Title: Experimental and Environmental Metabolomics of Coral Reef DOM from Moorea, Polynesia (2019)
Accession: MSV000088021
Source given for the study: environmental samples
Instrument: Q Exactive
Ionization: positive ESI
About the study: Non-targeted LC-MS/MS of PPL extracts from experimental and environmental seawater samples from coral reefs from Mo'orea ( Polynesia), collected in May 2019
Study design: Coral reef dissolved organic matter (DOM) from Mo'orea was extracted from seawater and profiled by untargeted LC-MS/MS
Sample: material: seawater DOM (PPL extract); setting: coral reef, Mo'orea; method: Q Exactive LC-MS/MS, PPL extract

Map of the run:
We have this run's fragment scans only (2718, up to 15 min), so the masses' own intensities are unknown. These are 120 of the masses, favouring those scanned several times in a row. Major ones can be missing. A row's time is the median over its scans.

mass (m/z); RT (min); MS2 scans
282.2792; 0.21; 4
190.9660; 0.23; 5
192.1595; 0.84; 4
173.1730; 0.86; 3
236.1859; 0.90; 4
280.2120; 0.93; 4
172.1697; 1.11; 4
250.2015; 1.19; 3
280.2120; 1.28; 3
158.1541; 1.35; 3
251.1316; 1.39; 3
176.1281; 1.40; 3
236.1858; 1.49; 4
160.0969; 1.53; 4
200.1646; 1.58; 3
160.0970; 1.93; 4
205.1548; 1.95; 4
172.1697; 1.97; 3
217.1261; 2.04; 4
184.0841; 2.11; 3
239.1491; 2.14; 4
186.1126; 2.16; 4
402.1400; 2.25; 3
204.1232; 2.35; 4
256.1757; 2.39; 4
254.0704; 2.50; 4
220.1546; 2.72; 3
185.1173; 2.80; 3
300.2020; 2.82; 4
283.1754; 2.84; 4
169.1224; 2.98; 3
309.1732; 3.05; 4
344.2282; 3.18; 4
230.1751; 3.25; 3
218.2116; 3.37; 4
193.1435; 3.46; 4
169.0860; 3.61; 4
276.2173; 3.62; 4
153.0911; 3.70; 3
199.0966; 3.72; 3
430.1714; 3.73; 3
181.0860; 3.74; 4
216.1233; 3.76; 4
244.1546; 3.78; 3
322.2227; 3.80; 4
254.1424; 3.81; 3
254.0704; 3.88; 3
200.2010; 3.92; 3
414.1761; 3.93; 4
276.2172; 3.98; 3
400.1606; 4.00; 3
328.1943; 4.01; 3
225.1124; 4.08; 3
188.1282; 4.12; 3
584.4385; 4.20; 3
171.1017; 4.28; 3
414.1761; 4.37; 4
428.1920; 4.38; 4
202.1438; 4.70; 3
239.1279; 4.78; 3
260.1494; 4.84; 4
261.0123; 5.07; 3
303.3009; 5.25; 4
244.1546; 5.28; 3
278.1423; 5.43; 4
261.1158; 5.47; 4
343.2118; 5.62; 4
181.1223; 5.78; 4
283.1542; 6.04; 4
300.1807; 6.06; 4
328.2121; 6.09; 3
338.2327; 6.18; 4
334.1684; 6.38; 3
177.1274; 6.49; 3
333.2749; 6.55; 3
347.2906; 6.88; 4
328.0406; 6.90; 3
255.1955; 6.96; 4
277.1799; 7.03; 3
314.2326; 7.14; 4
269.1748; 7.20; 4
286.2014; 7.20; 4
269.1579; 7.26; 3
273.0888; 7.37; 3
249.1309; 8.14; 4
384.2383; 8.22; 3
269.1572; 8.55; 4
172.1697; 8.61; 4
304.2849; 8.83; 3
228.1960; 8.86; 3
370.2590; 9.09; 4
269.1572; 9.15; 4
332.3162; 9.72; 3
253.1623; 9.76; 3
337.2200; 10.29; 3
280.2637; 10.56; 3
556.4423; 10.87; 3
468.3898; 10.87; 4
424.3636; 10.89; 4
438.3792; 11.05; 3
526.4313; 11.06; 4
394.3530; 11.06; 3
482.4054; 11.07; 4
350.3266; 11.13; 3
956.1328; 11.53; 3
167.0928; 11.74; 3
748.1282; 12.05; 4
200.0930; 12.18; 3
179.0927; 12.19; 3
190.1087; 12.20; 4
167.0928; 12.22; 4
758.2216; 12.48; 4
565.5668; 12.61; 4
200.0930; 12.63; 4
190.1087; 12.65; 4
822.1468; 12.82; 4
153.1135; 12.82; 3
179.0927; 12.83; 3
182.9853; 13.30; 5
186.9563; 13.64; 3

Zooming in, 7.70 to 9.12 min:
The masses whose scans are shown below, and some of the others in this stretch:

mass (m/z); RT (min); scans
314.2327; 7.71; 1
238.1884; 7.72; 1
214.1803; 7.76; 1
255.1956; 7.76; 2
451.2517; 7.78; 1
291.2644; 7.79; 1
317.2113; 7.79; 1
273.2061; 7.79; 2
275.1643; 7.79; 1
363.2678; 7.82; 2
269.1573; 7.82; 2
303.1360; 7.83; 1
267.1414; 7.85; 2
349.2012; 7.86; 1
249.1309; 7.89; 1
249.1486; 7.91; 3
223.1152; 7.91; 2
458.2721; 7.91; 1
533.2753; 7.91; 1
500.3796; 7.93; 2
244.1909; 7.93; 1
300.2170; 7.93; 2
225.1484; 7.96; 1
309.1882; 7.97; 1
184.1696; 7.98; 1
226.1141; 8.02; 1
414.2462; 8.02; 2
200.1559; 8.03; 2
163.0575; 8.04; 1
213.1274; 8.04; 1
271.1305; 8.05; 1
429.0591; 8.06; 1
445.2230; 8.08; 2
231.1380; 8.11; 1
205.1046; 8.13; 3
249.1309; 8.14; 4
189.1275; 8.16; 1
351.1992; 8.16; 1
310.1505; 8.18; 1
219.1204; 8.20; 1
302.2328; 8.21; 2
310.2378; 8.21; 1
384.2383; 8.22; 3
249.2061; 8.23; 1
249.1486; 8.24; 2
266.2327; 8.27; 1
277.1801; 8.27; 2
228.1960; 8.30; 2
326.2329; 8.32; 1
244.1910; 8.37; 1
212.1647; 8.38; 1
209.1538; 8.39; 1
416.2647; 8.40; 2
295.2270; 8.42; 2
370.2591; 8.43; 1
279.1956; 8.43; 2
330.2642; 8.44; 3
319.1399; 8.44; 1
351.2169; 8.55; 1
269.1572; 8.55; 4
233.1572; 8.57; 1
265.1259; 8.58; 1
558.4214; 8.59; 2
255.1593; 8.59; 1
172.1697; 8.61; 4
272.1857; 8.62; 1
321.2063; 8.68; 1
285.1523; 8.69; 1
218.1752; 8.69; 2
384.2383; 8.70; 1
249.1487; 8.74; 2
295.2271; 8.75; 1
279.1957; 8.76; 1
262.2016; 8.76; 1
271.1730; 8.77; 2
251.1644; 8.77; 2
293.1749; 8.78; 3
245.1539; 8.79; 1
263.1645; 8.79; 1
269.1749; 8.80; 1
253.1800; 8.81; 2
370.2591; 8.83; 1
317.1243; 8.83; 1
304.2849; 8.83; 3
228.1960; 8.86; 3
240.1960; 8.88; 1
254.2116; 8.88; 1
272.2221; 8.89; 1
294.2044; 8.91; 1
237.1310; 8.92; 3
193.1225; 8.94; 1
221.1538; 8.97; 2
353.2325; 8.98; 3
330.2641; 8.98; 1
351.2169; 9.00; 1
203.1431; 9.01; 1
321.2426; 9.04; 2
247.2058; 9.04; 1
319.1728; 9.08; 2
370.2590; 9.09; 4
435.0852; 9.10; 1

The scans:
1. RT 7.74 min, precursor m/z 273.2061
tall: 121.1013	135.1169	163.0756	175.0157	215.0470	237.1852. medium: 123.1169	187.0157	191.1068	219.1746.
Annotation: Precursor loses 2 H2O to 237.1852, 3 H2O to 219.1746. Fragment formulas: 237.1852 C15H25O2+, 219.1746 C15H23O+, 135.1169 C10H15+, 123.1169 C9H15+. Likely formula C15H28O4 ([M+H]+, ion C15H29O4+). Estimated probability 0.87.

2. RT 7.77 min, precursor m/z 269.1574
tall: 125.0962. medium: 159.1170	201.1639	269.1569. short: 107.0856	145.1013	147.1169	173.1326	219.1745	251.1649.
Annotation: Peaks explained: 219.1745 C15H23O+, 201.1639 C15H21+, 173.1326 C13H17+, 159.1170 C12H15+, 125.0962 C8H13O+, 107.0856 C8H11+. Likely formula C15H24O2S ([M+H]+, ion C15H25O2S+). Estimated probability 0.72.

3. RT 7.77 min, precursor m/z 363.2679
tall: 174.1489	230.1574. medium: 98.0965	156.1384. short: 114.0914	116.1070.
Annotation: Small ions: 174.1489 C9H20NO2+, 156.1384 C9H18NO+, 98.0965 C6H12N+. Formula candidates: C18H39N2O3S+, score 0.14.

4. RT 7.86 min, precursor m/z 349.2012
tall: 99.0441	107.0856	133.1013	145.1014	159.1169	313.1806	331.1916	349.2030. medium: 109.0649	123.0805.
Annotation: Precursor loses H2O to 331.1916, 2 H2O to 313.1806. Ion formula C20H29O5+; adduct and structure open. This scan alone may not settle the call. Estimated probability 0.97.

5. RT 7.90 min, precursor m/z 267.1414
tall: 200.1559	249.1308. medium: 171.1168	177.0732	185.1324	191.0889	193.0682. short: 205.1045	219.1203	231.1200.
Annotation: Assigned product ions: 249.1308 C15H21OS+, 193.0682 C11H13OS+. Ion formula C15H23O2S+; adduct and structure open. Estimated probability 0.97.

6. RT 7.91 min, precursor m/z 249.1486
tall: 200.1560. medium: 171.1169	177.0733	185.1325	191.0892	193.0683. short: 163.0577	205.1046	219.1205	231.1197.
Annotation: Precursor loses CH2O2 + H2O to 185.1325. Likely formula C15H20O3 ([M+H]+, ion C15H21O3+).

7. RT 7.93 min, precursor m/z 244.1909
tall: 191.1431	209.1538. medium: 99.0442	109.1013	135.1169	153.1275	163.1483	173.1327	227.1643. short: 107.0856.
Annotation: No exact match. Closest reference: 3-(5,6-dihydroxyheptyl)-4-methyl-2H-furan-5-one, CC1=C(CCCCC(O)C(C)O)COC1=O ([M+NH4]+ 246.1700), shifted by -1.9793 (+CH2 -O). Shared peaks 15, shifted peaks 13. So [M+NH4]+ of C13H22O3. The formula is firmer than the structure.

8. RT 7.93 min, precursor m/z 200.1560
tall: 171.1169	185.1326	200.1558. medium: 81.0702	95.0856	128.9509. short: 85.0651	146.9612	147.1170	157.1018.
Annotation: Small ions: 171.1169 C13H15+, 147.1170 C11H15+.

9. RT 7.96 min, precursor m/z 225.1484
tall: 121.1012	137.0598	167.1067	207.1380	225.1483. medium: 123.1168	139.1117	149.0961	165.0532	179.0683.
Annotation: Ion formula C13H21O3+; adduct and structure open. Estimated probability 0.99.

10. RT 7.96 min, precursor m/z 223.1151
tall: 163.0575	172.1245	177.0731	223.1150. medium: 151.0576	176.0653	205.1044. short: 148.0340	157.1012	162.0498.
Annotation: Ion formula C13H19OS+; adduct and structure open. Estimated probability 1.00. Likely class: Thiophenols.

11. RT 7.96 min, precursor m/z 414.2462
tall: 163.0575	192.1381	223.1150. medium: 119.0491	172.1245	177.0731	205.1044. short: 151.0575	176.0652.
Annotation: Formula candidates: C25H36NO2S+, score 0.89. If right, neutral C25H35NO2S, [M+H]+.

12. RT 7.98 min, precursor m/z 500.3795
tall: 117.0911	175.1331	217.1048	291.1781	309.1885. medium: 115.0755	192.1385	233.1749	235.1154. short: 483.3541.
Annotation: Best ion formula, uncertain: C24H54NO9+.

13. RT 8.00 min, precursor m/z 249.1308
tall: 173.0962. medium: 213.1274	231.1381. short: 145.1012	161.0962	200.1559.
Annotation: Best ion formula, uncertain: C15H21OS+. Estimated probability 0.56.

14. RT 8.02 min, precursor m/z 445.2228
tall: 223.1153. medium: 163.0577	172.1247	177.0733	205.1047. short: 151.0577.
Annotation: Best ion formula, uncertain: C26H37O2S2+. Estimated probability 0.51.

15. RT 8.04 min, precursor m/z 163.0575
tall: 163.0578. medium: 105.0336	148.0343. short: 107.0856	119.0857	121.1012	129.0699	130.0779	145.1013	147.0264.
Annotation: Ion formula C10H11S+; adduct and structure open. Possibly formed in the source. Estimated probability 0.96.

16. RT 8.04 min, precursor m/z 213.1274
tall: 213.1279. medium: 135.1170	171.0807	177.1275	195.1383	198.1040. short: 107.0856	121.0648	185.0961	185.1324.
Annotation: Ion formula C15H17O+; adduct and structure open. Estimated probability 1.00.

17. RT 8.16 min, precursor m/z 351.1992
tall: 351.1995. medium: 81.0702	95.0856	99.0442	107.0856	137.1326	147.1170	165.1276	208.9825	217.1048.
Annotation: Formula candidates: C20H31O3S+, score 0.72. If C20H31O3S+: fragments: 217.1048 C14H17S+, 165.1276 C11H17O+, 147.1170 C11H15+, 137.1326 C10H17+, 95.0856 C7H11+, 81.0702 C6H9+.

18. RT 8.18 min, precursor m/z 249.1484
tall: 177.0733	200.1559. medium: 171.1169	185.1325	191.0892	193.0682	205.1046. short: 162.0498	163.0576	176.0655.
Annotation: Precursor loses CH2O2 + H2O to 185.1325. Ion formula C15H21O3+; adduct and structure open. This scan alone may not settle the call. Some main peaks are unassigned, so the spectrum may be mixed.

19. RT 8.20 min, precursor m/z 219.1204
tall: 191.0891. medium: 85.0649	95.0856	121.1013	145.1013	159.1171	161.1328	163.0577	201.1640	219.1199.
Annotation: Precursor loses C2H4 to 191.0891, C4H8 to 163.0577. Assigned product ions: 191.0891 C12H15S+, 163.0577 C10H11S+. Best ion formula, uncertain: C14H19S+. Estimated probability 0.54.

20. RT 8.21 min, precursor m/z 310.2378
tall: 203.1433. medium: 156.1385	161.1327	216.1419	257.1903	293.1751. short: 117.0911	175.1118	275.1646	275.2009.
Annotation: Fragment formulas: 257.1903 C18H25O+, 161.1327 C12H17+, 156.1385 C9H18NO+, 117.0911 C6H13O2+. Best ion formula, uncertain: C18H32NO3+. Some main peaks are unassigned, so the spectrum may be mixed.

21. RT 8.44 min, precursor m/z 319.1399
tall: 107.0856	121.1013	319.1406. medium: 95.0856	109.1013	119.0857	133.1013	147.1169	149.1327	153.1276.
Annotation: Small ions: 147.1169 C11H15+, 119.0857 C9H11+, 109.1013 C8H13+, 107.0856 C8H11+, 95.0856 C7H11+. Formula candidates: C14H23O8+, score 0.70; C15H19N4O4+, score 0.12. If right, neutral C14H22O8, [M+H]+.

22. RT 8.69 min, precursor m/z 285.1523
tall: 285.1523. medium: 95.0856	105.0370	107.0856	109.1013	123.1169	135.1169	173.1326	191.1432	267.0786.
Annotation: Fragment formulas: 191.1432 C13H19O+, 123.1169 C9H15+, 107.0856 C8H11+. Best ion formula, uncertain: C15H25O3S+. Estimated probability 0.59.
Chance of each structure for C15H24O3S [M+H]+: CC(=CCC1C(C)=CCS1(=O)=O)CCC(=O)C(C)C 9%; CC(=CCC1C(C)=CCS1(=O)=O)CCC1OC1(C)C 7%; CC1=CCS(=O)(=O)C1C(O)C1=C(C)CCCC1(C)C 5%; CC(C)=CCCC(C)=CC(O)C1C(C)=CCS1(=O)=O 3%; none of these 76%

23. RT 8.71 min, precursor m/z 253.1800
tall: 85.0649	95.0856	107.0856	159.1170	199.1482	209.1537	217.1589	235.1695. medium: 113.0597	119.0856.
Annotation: Likely formula C15H24O3 ([M+H]+, ion C15H25O3+). Estimated probability 0.83.

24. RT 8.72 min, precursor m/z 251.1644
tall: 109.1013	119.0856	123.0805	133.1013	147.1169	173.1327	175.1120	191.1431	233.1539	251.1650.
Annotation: Ion formula C15H23O3+; adduct and structure open. Estimated probability 1.00.

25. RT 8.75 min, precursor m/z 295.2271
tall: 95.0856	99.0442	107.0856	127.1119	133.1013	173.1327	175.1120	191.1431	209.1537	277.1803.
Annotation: Ion formula C18H31O3+; adduct and structure open. Estimated probability 1.00.

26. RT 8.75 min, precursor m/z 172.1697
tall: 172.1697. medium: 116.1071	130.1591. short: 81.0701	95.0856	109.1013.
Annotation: Likely formula C10H21NO ([M+H]+, ion C10H22NO+). Estimated probability 0.98. Likely class: Carboxylic acids and derivatives.
Chance of each structure for C10H21NO [M+H]+: N,N-Dibutylacetamide, CCCCN(CCCC)C(C)=O 17%; none of these 83%

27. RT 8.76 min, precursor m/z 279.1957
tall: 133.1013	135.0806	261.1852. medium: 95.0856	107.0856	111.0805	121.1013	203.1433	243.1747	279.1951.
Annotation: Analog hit: Rupestonic acid | C=C(C(=O)O)C1CCC(C)C2CC(=O)C(C)=C2C1 | [M+H]+ | delta +30.0470 | +C2H6. (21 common, 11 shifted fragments) Formula C17H26O3, [M+H]+. The scaffold is a hypothesis.

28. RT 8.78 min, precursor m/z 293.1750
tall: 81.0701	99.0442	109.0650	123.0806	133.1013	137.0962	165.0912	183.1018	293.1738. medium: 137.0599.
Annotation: Peaks explained: 183.1018 C10H15O3+, 133.1013 C10H13+. Ion formula C17H25O4+; adduct and structure open. Estimated probability 0.98.

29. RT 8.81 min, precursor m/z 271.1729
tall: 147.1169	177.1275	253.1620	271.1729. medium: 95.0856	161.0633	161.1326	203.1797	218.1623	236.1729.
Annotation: Precursor loses H2O to 253.1620. Best ion formula, uncertain: C15H27O2S+. This scan alone may not settle the call. Estimated probability 0.89.

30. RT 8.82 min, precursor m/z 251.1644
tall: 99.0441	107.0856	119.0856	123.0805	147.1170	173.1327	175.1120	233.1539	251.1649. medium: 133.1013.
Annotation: Assigned product ions: 233.1539 C15H21O2+, 147.1170 C11H15+. Ion formula C15H23O3+; adduct and structure open. Estimated probability 1.00.

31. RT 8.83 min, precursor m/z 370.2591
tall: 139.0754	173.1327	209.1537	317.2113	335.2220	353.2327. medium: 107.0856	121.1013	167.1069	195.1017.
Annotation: Peaks explained: 353.2327 C20H33O5+, 335.2220 C20H31O4+, 317.2113 C20H29O3+, 209.1537 C13H21O2+, 173.1327 C13H17+, 139.0754 C8H11O2+. Likely formula C20H32O5 ([M+NH4]+, ion C20H36NO5+). Estimated probability 0.99.

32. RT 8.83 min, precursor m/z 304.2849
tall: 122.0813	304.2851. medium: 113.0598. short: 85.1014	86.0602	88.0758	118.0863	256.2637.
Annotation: Ion formula C17H38NO3+; adduct and structure open. Estimated probability 0.96.

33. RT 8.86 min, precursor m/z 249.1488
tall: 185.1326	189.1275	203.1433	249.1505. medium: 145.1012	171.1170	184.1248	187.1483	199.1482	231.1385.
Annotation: [M+H]+ of C15H20O3. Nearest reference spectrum parthenolide, C=C1C(=O)OC2C1CCC(C)=CCCC1(C)OC21; the fit is partial, so an isomer is as likely. The spectrum does not separate it from Damsin (C=C1C(=O)OC2C1CCC(C)C1CCC(=O)C12C).

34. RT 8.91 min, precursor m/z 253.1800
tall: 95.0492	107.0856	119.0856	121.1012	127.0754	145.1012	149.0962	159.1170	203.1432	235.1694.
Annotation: Likely formula C15H24O3 ([M+H]+, ion C15H25O3+). Estimated probability 0.86.

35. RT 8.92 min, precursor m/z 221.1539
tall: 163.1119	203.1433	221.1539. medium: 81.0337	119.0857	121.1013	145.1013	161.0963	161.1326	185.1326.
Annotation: Ion formula C14H21O2+; adduct and structure open. Estimated probability 1.00.

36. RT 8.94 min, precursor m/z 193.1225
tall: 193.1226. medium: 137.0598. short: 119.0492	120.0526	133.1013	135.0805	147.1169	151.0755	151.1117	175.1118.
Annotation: Peaks explained: 175.1118 C12H15O+, 151.0755 C9H11O2+, 137.0598 C8H9O2+. Ion formula C12H17O2+; adduct and structure open. Estimated probability 1.00.

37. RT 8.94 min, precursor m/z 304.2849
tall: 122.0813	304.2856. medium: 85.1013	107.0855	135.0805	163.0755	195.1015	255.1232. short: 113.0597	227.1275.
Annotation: Ion formula C17H38NO3+; adduct and structure open. Estimated probability 0.94.
Chance of each structure for C17H37NO3 [M+H]+: N,N-bis(2-hydroxyethyl)tridecan-1-amine oxide, CCCCCCCCCCCCC[N+]([O-])(CCO)CCO 25%; none of these 75%

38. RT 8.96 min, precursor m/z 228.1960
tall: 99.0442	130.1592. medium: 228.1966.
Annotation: Likely formula C13H25NO2 ([M+H]+, ion C13H26NO2+). Estimated probability 0.90.
Chance of each structure for C13H25NO2 [M+H]+: N-octyl-4-oxopentanamide, CCCCCCCCNC(=O)CCC(C)=O 35%; none of these 65%

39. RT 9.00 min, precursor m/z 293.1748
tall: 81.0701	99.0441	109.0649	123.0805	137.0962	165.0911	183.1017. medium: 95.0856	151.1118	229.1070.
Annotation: Ion formula C17H25O4+; adduct and structure open. Estimated probability 0.98.

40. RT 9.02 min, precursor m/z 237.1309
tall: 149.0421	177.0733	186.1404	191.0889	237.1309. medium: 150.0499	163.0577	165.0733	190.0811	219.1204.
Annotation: Ion formula C14H21OS+; adduct and structure open. Estimated probability 0.99.

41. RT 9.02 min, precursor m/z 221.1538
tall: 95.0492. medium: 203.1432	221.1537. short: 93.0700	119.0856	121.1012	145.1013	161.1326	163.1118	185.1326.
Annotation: Ion formula C14H21O2+; adduct and structure open. Estimated probability 1.00.

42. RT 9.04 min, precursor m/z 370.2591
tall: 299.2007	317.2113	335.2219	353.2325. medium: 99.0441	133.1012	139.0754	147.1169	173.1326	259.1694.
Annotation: Likely formula C20H32O5 ([M+NH4]+, ion C20H36NO5+). Estimated probability 0.96.

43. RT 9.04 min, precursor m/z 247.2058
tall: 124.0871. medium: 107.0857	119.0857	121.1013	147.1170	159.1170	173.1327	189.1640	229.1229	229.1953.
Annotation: Precursor loses H2O to 229.1953. Ion formula C17H27O+; adduct and structure open. Estimated probability 0.97.

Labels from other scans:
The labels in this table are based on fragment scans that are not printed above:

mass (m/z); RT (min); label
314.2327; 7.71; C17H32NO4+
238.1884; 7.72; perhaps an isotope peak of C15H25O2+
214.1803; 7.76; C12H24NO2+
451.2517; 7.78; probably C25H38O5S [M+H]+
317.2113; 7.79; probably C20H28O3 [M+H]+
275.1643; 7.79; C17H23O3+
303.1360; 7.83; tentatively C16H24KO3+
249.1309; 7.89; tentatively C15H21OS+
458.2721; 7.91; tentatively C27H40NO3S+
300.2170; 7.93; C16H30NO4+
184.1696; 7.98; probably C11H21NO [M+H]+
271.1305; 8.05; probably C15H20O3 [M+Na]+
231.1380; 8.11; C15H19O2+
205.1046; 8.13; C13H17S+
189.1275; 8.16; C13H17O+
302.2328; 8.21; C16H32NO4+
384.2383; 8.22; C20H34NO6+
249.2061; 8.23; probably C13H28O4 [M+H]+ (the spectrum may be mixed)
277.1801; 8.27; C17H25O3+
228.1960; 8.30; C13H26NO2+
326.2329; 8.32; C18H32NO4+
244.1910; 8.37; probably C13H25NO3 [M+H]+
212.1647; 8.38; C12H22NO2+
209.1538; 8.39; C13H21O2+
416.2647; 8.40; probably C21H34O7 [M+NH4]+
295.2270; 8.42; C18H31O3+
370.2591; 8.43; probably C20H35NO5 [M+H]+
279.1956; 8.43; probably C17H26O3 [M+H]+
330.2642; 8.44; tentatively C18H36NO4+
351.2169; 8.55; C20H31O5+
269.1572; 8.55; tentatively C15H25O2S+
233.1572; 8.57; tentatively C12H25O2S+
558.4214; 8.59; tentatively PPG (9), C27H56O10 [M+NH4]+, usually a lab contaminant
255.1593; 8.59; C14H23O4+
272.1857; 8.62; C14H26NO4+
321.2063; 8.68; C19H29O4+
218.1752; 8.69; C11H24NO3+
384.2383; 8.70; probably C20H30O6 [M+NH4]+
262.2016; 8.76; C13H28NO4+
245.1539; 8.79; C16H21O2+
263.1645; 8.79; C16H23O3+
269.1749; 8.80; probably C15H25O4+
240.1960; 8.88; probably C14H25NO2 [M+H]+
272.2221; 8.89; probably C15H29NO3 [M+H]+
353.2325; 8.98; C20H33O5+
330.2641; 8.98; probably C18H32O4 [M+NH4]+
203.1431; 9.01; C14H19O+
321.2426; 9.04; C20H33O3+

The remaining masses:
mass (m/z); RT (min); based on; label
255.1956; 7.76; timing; probably [M+H-H2O]+ of the molecule that gives 273.2061 (C15H28O4)
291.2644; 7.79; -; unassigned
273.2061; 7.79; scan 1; probably C15H28O4 [M+H]+
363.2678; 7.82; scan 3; unassigned
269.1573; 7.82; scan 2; probably C15H24O2S [M+H]+
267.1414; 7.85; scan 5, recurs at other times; C15H23O2S+ (perhaps background, or a peak's tail)
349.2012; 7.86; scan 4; probably C20H29O5+
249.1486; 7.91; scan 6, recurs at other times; probably C15H20O3 [M+H]+ (perhaps background, or a peak's tail)
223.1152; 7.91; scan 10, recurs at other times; C13H19OS+ (perhaps background, or a peak's tail)
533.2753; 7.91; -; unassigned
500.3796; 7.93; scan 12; tentatively C24H54NO9+
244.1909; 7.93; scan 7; probably C13H22O3 [M+NH4]+
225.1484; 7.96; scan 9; C13H21O3+
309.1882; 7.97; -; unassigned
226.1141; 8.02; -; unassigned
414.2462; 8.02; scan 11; unassigned
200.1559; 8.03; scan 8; unassigned
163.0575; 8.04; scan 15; probably C10H11S+
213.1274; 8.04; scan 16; C15H17O+
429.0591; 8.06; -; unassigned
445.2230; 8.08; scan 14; tentatively C26H37O2S2+
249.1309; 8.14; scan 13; tentatively C15H21OS+
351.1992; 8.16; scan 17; unassigned
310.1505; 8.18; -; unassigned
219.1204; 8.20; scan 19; tentatively C14H19S+
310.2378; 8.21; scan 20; tentatively C18H32NO3+ (the spectrum may be mixed)
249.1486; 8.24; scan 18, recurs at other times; probably C15H21O3+ (the spectrum may be mixed) (perhaps background, or a peak's tail)
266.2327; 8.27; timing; probably [M+NH4]+ of the molecule that gives 249.2061 (C13H28O4)
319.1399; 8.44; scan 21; unassigned
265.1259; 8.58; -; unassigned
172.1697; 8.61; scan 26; probably C10H21NO [M+H]+
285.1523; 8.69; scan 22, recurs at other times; tentatively C15H25O3S+ (perhaps background, or a peak's tail)
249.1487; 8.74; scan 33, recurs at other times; tentatively parthenolide or an isomer, C15H20O3 [M+H]+ (perhaps background, or a peak's tail)
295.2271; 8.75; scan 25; C18H31O3+
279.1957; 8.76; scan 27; probably C17H26O3 [M+H]+
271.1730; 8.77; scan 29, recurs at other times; tentatively C15H27O2S+ (perhaps background, or a peak's tail)
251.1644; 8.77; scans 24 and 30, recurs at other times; C15H23O3+ (perhaps background, or a peak's tail)
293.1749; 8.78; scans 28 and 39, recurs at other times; C17H25O4+ (perhaps background, or a peak's tail)
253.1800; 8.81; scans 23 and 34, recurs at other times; probably C15H24O3 [M+H]+ (perhaps background, or a peak's tail)
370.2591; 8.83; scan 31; probably C20H32O5 [M+NH4]+
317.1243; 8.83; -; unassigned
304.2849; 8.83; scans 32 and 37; C17H38NO3+
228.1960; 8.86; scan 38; probably C13H25NO2 [M+H]+
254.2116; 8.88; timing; probably [M+H-H2O]+ of the molecule that gives 272.2221 (C15H29NO3)
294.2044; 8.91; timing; probably [M+Na]+ of the molecule that gives 272.2221 (C15H29NO3)
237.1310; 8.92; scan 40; C14H21OS+
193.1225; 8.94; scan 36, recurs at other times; C12H17O2+ (perhaps background, or a peak's tail)
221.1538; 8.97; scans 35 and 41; C14H21O2+
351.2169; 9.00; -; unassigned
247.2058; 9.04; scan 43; C17H27O+
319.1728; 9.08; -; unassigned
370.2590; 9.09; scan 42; probably C20H32O5 [M+NH4]+
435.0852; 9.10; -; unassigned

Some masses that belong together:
- At 7.79 min, 2 masses probably come from one molecule, C15H28O4: 273.2061 [M+H]+ and 255.1956 [M+H-H2O]+.
- At 8.23 min, 2 masses probably come from one molecule, C13H28O4: 249.2061 [M+H]+ and 266.2327 [M+NH4]+.
- At 8.89 min, 3 masses probably come from one molecule, C15H29NO3: 272.2221 [M+H]+, 294.2044 [M+Na]+ and 254.2116 [M+H-H2O]+.